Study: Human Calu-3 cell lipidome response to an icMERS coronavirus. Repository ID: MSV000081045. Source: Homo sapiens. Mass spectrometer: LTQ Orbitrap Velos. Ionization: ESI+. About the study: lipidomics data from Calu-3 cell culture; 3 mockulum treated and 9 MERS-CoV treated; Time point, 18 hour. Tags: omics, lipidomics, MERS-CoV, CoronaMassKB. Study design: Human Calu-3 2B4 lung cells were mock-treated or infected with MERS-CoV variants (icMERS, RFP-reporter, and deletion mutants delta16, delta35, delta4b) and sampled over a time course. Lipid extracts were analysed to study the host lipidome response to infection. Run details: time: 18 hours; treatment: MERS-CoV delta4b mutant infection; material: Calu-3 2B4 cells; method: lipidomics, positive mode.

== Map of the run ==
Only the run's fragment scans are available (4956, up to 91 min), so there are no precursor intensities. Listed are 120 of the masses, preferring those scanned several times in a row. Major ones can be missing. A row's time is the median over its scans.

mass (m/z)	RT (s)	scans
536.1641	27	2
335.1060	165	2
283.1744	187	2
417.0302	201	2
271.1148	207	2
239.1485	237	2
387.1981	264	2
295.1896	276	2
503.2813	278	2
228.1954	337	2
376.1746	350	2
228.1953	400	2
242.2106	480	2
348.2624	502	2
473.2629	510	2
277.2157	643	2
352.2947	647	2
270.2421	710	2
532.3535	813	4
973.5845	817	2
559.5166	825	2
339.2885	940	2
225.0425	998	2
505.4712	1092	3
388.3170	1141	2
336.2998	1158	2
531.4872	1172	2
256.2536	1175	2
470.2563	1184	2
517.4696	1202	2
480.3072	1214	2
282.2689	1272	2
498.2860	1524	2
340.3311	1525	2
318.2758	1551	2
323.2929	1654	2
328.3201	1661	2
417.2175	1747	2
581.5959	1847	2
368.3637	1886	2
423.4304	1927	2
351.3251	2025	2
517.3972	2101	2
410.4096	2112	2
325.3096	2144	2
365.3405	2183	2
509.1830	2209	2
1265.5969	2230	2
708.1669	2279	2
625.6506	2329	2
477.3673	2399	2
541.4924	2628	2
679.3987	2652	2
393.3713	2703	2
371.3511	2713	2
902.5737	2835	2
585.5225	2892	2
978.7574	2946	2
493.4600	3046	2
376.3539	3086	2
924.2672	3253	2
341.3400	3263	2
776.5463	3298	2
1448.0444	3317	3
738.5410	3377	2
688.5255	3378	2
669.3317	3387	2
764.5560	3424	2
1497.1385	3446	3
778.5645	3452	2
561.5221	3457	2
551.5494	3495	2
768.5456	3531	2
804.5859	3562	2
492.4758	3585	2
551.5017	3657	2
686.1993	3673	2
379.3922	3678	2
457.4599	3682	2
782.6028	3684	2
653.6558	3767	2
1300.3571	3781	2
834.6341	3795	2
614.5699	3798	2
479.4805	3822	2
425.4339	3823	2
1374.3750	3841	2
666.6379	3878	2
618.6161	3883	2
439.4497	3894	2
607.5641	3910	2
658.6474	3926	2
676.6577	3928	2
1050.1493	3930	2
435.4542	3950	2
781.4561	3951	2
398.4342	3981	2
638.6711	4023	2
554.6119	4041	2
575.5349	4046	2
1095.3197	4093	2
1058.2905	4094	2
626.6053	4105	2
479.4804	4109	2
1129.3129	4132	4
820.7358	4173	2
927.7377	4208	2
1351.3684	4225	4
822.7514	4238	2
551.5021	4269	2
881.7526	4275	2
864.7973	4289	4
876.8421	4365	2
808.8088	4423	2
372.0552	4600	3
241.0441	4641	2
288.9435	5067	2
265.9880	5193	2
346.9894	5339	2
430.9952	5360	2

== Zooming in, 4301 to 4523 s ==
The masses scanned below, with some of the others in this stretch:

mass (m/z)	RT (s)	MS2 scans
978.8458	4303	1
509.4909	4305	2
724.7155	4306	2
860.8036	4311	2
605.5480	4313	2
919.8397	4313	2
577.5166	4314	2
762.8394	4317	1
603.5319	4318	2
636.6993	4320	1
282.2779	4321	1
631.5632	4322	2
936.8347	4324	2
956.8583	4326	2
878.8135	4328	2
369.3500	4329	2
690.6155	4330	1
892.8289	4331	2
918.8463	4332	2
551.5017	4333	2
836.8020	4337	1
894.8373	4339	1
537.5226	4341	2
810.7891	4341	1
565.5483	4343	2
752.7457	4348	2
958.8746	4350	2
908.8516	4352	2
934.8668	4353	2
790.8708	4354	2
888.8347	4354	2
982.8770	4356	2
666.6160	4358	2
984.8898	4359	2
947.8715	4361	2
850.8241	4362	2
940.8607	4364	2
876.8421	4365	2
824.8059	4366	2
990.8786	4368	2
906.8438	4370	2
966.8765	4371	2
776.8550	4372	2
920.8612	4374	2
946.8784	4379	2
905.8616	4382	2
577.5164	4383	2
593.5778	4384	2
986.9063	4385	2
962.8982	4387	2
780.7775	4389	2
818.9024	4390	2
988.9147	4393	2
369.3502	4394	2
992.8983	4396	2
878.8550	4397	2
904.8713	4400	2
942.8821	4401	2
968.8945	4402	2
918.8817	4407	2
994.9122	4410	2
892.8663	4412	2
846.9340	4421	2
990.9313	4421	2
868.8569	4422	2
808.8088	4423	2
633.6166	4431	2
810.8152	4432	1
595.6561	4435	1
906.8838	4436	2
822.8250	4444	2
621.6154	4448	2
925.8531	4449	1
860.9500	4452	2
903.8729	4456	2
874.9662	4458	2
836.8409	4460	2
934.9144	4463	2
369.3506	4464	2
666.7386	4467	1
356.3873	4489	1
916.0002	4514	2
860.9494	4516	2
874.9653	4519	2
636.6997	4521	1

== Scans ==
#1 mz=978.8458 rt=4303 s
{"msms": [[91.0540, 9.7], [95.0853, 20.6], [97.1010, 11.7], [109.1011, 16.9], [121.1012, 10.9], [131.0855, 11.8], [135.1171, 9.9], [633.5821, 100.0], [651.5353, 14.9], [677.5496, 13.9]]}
Lipid: TG 60:7 (C63H108O6, [M+NH4]+).
Peaks: 677.5496 = C45H73O4+; 651.5353 = C43H71O4+; 633.5821 = C41H77O4+; 135.1171 = C10H15+; 131.0855 = C10H11+; 121.1012 = C9H13+; 109.1011 = C8H13+; 97.1010 = C7H13+; 95.0853 = C7H11+; 91.0540 = C7H7+

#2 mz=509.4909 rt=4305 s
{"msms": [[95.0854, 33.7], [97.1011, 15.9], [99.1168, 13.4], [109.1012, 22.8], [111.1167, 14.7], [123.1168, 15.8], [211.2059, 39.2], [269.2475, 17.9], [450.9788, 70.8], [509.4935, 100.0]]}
Best ion formula, uncertain: C33H65O3+. A better scan would help confirm this. Confidence 0.80.
Peaks: 509.4935 = C33H65O3+ (precursor); 269.2475 = C17H33O2+; 211.2059 = C14H27O+; 123.1168 = C9H15+; 111.1167 = C8H15+; 109.1012 = C8H13+; 99.1168 = C7H15+; 97.1011 = C7H13+; 95.0854 = C7H11+

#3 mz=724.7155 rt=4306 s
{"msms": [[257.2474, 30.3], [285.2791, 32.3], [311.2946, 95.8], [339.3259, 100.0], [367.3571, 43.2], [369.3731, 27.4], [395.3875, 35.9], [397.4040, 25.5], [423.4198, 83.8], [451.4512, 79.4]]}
Tentatively 2-hexadecanoyloxytetradecyl hexadecanoate, CCCCCCCCCCCCCCCC(=O)OCC(CCCCCCCCCCCC)OC(=O)CCCCCCCCCCCCCCC or a related isomer (C46H90O4, [M+NH4]+). Confidence 0.51.
Peaks: 451.4512 = C30H59O2+; 423.4198 = C28H55O2+; 397.4040 = C26H53O2+; 395.3875 = C26H51O2+; 369.3731 = C24H49O2+; 367.3571 = C24H47O2+; 339.3259 = C22H43O2+; 311.2946 = C20H39O2+; 285.2791 = C18H37O2+; 257.2474 = C16H33O2+

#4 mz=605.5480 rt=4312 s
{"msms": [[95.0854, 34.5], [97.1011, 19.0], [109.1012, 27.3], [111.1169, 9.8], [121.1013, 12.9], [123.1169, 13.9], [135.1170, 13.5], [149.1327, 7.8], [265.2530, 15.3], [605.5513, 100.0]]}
C39H73O4+; most likely C39H74O5 as [M+H-H2O]+. No structure assigned. Confidence 0.95. Likely class: Glycerolipids.
Peaks: 605.5513 = C39H73O4+ (precursor); 265.2530 = C18H33O+; 149.1327 = C11H17+; 135.1170 = C10H15+; 123.1169 = C9H15+; 121.1013 = C9H13+; 111.1169 = C8H15+; 109.1012 = C8H13+; 97.1011 = C7H13+; 95.0854 = C7H11+

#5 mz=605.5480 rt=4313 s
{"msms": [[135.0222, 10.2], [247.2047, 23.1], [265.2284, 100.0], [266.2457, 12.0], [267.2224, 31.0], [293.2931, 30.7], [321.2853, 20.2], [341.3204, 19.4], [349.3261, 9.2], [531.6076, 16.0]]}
The ion is C39H73O4+. A better scan would help confirm this. Much of the strong signal is not assigned to this ion.

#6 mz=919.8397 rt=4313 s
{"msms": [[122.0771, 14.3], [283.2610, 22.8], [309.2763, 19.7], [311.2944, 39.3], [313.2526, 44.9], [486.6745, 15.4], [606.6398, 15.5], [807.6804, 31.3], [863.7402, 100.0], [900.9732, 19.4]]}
Best ion formula, uncertain: C57H111N2O6+. This ion alone may not settle the call.

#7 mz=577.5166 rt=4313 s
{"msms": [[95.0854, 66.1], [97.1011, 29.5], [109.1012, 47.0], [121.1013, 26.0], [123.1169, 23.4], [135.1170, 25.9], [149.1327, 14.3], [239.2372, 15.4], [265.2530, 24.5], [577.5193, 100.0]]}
The ion is C37H69O4+. Confidence 1.00. Likely class: Glycerolipids.
Peaks: 577.5193 = C37H69O4+ (precursor); 265.2530 = C18H33O+; 239.2372 = C16H31O+; 149.1327 = C11H17+; 135.1170 = C10H15+; 123.1169 = C9H15+; 121.1013 = C9H13+; 109.1012 = C8H13+; 97.1011 = C7H13+; 95.0854 = C7H11+

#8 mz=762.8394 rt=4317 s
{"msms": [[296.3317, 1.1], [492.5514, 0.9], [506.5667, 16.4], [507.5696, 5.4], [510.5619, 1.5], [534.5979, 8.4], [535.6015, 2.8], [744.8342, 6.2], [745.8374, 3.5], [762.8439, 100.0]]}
Tentatively hexadecyl-hydroxy-dioctadecylazanium, CCCCCCCCCCCCCCCCCC[N+](O)(CCCCCCCCCCCCCCCC)CCCCCCCCCCCCCCCCCC or a related isomer (C52H108NO, [M]+). Confidence 0.69.
Peaks: 762.8439 = C52H108NO+ (precursor); 744.8342 = C52H106N+; 534.5979 = C37H76N+; 510.5619 = C34H72NO+; 506.5667 = C35H72N+; 492.5514 = C34H70N+; 296.3317 = C20H42N+

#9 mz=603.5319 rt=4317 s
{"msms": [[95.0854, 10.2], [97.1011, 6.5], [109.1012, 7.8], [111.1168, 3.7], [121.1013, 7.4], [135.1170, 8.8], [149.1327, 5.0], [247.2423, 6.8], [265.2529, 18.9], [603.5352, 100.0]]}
C39H71O4+; most likely C39H72O5 as [M+H-H2O]+. No structure assigned. Confidence 0.96. Likely class: Glycerolipids.
Peaks: 603.5352 = C39H71O4+ (precursor); 265.2529 = C18H33O+; 247.2423 = C18H31+; 149.1327 = C11H17+; 135.1170 = C10H15+; 121.1013 = C9H13+; 111.1168 = C8H15+; 109.1012 = C8H13+; 97.1011 = C7H13+; 95.0854 = C7H11+

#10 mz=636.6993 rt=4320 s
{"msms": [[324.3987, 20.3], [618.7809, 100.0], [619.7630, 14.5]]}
Likely inorganic or metal-containing ion. Confidence 0.80.

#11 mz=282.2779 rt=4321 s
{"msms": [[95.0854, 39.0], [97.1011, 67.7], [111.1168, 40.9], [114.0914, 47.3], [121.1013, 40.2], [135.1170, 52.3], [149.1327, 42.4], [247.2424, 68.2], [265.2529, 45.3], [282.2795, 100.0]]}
C18H35NO, seen as [M+H]+: FA 18:1 amide. Belongs to fatty acid amide.
Peaks: 282.2795 = C18H36NO+ (precursor); 265.2529 = C18H33O+; 247.2424 = C18H31+; 149.1327 = C11H17+; 135.1170 = C10H15+; 121.1013 = C9H13+; 114.0914 = C6H12NO+; 111.1168 = C8H15+; 97.1011 = C7H13+; 95.0854 = C7H11+

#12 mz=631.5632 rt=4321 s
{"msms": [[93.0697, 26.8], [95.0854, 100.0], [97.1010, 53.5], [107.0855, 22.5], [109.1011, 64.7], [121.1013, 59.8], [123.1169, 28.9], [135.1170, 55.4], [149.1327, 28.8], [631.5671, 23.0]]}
The ion is C41H75O4+. Confidence 0.99. Likely class: Glycerolipids.
Peaks: 631.5671 = C41H75O4+ (precursor); 149.1327 = C11H17+; 135.1170 = C10H15+; 123.1169 = C9H15+; 121.1013 = C9H13+; 109.1011 = C8H13+; 107.0855 = C8H11+; 97.1010 = C7H13+; 95.0854 = C7H11+; 93.0697 = C7H9+

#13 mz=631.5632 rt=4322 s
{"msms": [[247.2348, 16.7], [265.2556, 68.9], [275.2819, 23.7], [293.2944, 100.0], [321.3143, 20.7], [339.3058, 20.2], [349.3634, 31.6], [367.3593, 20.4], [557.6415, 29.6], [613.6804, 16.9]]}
Best ion formula, uncertain: C41H75O4+. A better scan would help confirm this. Much of the strong signal is not assigned to this ion.

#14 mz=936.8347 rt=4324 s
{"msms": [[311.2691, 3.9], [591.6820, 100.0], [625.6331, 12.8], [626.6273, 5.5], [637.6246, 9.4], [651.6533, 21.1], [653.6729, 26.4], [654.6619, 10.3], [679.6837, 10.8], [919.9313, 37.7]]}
Best ion formula, uncertain: C61H110NO5+. A better scan would help confirm this. Confidence 0.69.
Peaks: 591.6820 = C42H87+

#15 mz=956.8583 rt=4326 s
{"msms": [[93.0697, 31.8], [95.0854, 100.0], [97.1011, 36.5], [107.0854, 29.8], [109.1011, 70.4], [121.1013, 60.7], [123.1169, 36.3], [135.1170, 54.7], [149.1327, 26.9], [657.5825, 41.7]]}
triacylglycerol; TG 58:4; C61H110O6; [M+NH4]+.
Peaks: 657.5825 = C43H77O4+; 149.1327 = C11H17+; 135.1170 = C10H15+; 123.1169 = C9H15+; 121.1013 = C9H13+; 109.1011 = C8H13+; 107.0854 = C8H11+; 97.1011 = C7H13+; 95.0854 = C7H11+; 93.0697 = C7H9+

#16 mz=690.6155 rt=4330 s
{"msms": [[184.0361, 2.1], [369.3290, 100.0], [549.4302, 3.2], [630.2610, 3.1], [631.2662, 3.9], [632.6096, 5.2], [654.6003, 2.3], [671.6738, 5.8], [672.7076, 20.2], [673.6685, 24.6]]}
Best ion formula, uncertain: C47H80NO2+. A better scan would help confirm this. Much of the strong signal is not assigned to this ion.

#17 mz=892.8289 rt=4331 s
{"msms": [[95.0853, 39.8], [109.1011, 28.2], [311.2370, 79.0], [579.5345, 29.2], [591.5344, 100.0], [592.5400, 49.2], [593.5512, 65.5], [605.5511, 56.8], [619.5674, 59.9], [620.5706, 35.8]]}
[M+NH4]+ of TG 53:1, C56H106O6 (rule-based lipid annotation).
Peaks: 619.5674 = C40H75O4+; 605.5511 = C39H73O4+; 593.5512 = C38H73O4+; 591.5344 = C38H71O4+; 579.5345 = C37H71O4+; 311.2370 = C22H31O+; 109.1011 = C8H13+; 95.0853 = C7H11+

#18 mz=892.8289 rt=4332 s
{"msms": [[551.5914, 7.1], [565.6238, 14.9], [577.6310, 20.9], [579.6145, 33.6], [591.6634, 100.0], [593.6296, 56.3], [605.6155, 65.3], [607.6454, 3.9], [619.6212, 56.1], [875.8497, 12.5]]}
Best ion formula, uncertain: C56H110NO6+.

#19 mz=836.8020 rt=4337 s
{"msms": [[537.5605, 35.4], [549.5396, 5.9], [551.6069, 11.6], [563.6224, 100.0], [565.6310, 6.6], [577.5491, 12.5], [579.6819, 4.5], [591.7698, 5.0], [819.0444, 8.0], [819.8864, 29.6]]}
Best ion formula, uncertain: C53H106NO5+. A better scan would help confirm this.

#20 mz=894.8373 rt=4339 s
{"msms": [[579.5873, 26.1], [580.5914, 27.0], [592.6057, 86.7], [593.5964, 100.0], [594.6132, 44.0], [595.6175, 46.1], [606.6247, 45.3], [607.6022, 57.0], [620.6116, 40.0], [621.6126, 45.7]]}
Best ion formula, uncertain: C56H110NO6+. The selected precursor is its M+2 isotope peak.

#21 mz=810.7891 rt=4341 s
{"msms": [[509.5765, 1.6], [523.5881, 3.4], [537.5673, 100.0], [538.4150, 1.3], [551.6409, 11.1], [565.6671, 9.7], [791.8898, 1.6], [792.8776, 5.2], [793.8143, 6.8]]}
Best ion formula, uncertain: C51H104NO5+.

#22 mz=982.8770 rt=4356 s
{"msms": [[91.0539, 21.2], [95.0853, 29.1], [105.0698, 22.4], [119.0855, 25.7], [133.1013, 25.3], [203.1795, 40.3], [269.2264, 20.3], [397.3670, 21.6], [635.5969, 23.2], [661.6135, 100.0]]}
triacylglycerol; TG 60:5; C63H112O6; [M+NH4]+. Sum composition; the individual chains are not resolved.
Peaks: 661.6135 = C43H81O4+; 635.5969 = C41H79O4+; 397.3670 = C25H49O3+; 269.2264 = C20H29+; 203.1795 = C15H23+; 133.1013 = C10H13+; 119.0855 = C9H11+; 105.0698 = C8H9+; 95.0853 = C7H11+; 91.0539 = C7H7+

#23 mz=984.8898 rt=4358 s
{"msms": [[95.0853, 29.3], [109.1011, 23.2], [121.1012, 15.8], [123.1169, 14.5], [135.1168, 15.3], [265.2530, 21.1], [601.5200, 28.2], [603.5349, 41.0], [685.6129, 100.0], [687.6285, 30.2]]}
triacylglycerol; TG 60:4; C63H114O6; [M+NH4]+.
Peaks: 687.6285 = C45H83O4+; 685.6129 = C45H81O4+; 603.5349 = C39H71O4+; 601.5200 = C39H69O4+; 265.2530 = C18H33O+; 135.1168 = C10H15+; 123.1169 = C9H15+; 121.1012 = C9H13+; 109.1011 = C8H13+; 95.0853 = C7H11+

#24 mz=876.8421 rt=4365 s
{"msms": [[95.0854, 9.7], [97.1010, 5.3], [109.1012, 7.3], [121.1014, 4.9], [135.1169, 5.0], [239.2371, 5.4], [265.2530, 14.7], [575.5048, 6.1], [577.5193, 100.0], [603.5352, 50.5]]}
Low-mass fragments fit 135.1169 C10H15+, 109.1012 C8H13+, 97.1010 C7H13+, 95.0854 C7H11+. No confident formula. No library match.

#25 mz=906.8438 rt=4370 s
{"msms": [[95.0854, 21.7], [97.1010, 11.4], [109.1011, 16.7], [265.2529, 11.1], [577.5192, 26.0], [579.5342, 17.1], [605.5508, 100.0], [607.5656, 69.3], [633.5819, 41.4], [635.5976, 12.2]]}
Level 3: TG 54:1 | C57H108O6 | [M+NH4]+. Only the total of carbons and double bonds is known.
Peaks: 635.5976 = C41H79O4+; 633.5819 = C41H77O4+; 607.5656 = C39H75O4+; 605.5508 = C39H73O4+; 579.5342 = C37H71O4+; 577.5192 = C37H69O4+; 265.2529 = C18H33O+; 109.1011 = C8H13+; 97.1010 = C7H13+; 95.0854 = C7H11+

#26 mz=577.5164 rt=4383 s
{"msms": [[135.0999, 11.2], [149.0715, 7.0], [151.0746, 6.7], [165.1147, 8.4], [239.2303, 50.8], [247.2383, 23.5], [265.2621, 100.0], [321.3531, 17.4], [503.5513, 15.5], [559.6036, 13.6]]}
The ion is C37H69O4+. A better scan would help confirm this. Much of the strong signal is not assigned to this ion.

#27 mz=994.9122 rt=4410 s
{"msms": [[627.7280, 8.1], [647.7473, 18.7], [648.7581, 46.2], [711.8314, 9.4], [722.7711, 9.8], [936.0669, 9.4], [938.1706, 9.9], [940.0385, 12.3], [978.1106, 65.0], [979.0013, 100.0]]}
Best ion formula, uncertain: C65H120NO5+. This ion alone may not settle the call. Much of the strong signal is not assigned to this ion.

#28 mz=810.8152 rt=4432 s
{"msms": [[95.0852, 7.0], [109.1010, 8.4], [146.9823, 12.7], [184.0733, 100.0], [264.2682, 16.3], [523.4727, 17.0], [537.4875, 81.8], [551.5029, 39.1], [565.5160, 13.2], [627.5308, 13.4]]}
Low-mass fragments fit 109.1010 C8H13+, 95.0852 C7H11+. No confident formula. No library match.

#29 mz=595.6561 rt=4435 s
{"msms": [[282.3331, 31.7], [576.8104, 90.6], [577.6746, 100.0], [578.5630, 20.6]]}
Likely inorganic or metal-containing ion. Confidence 0.65.

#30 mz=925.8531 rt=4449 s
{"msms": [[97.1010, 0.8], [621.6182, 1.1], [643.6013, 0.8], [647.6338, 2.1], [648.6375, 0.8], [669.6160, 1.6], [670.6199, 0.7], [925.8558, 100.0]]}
Best ion formula, uncertain: C59H114NaO5+. Confidence 0.52.
Peaks: 925.8558 = C59H114NaO5+ (precursor); 669.6160 = C43H82NaO3+; 621.6182 = C41H81O3+; 97.1010 = C7H13+

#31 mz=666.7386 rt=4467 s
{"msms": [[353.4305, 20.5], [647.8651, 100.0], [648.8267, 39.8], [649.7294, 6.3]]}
Likely inorganic or metal-containing ion. Confidence 0.65.

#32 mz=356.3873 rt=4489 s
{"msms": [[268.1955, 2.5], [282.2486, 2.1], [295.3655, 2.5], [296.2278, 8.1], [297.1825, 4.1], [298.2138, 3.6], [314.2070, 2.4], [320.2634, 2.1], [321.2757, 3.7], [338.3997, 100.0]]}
Best ion formula, uncertain: C23H50NO+. A better scan would help confirm this. Much of the strong signal is not assigned to this ion.

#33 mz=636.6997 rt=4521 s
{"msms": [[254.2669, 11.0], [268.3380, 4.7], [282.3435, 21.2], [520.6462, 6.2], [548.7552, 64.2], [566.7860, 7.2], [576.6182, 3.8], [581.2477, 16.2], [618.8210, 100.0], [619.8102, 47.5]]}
Likely inorganic or metal-containing ion. Confidence 0.65.

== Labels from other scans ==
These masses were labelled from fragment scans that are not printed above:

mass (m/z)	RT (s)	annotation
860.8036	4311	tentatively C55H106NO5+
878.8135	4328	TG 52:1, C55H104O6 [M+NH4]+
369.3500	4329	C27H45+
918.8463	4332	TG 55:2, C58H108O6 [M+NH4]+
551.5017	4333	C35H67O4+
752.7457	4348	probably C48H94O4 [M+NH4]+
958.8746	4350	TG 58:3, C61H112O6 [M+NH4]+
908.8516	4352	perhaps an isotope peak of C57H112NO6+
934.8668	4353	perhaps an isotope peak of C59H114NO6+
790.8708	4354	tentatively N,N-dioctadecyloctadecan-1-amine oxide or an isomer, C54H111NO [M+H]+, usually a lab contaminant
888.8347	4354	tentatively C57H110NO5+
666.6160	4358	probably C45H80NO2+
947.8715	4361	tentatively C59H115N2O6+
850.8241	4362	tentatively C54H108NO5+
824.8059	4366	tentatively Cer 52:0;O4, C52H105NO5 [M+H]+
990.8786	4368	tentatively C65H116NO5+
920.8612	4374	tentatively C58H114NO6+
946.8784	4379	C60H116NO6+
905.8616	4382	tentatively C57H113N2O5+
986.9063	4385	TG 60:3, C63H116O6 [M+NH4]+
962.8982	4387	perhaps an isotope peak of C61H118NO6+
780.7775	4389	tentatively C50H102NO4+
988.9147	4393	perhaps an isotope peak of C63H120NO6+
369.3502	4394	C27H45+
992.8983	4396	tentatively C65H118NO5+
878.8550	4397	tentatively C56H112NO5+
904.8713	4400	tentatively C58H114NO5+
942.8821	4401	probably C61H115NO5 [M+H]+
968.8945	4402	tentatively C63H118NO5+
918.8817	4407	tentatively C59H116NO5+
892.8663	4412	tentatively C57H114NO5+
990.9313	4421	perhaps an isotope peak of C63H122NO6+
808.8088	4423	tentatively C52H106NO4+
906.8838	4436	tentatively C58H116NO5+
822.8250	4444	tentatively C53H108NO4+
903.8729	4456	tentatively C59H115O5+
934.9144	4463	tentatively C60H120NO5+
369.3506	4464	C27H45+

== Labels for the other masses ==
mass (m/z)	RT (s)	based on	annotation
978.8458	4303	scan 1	TG 60:7, C63H108O6 [M+NH4]+
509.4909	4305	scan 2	tentatively C33H65O3+
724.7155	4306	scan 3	tentatively 2-hexadecanoyloxytetradecyl hexadecanoate or an isomer, C46H90O4 [M+NH4]+
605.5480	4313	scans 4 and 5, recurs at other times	probably C39H74O5 [M+H-H2O]+ (perhaps background, or a peak's tail)
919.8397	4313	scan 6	tentatively C57H111N2O6+
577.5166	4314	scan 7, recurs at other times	C37H69O4+ (perhaps background, or a peak's tail)
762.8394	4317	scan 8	tentatively hexadecyl-hydroxy-dioctadecylazanium or an isomer, C52H108NO [M]+, usually a lab contaminant
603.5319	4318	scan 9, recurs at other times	probably C39H72O5 [M+H-H2O]+ (perhaps background, or a peak's tail)
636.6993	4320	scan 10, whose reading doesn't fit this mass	unassigned
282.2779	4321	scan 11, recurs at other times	putatively FA 18:1 amide, C18H35NO [M+H]+, usually a lab contaminant (perhaps background, or a peak's tail)
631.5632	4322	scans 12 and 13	C41H75O4+
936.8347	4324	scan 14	tentatively C61H110NO5+
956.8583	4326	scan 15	TG 58:4, C61H110O6 [M+NH4]+
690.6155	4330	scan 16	tentatively C47H80NO2+ (the spectrum may be mixed)
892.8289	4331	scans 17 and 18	TG 53:1, C56H106O6 [M+NH4]+
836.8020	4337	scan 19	tentatively C53H106NO5+
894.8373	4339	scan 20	perhaps an isotope peak of C56H110NO6+
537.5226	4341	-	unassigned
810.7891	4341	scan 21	tentatively C51H104NO5+
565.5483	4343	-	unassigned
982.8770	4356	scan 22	TG 60:5, C63H112O6 [M+NH4]+
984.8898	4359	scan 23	TG 60:4, C63H114O6 [M+NH4]+
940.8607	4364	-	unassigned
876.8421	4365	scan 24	unassigned
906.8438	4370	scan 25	TG 54:1, C57H108O6 [M+NH4]+
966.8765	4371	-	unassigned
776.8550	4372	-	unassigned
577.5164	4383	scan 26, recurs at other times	probably C37H69O4+ (the spectrum may be mixed) (perhaps background, or a peak's tail)
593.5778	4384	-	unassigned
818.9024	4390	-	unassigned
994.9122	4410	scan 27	tentatively C65H120NO5+ (the spectrum may be mixed)
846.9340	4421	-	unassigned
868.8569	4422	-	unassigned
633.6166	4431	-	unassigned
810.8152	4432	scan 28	unassigned
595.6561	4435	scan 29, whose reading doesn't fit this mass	unassigned
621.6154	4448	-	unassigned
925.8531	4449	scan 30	tentatively C59H114NaO5+
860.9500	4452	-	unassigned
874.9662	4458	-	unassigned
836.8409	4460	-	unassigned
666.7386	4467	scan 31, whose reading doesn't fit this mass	unassigned
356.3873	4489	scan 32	tentatively C23H50NO+ (the spectrum may be mixed)
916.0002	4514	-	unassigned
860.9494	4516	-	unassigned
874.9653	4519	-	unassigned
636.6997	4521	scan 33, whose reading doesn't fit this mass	unassigned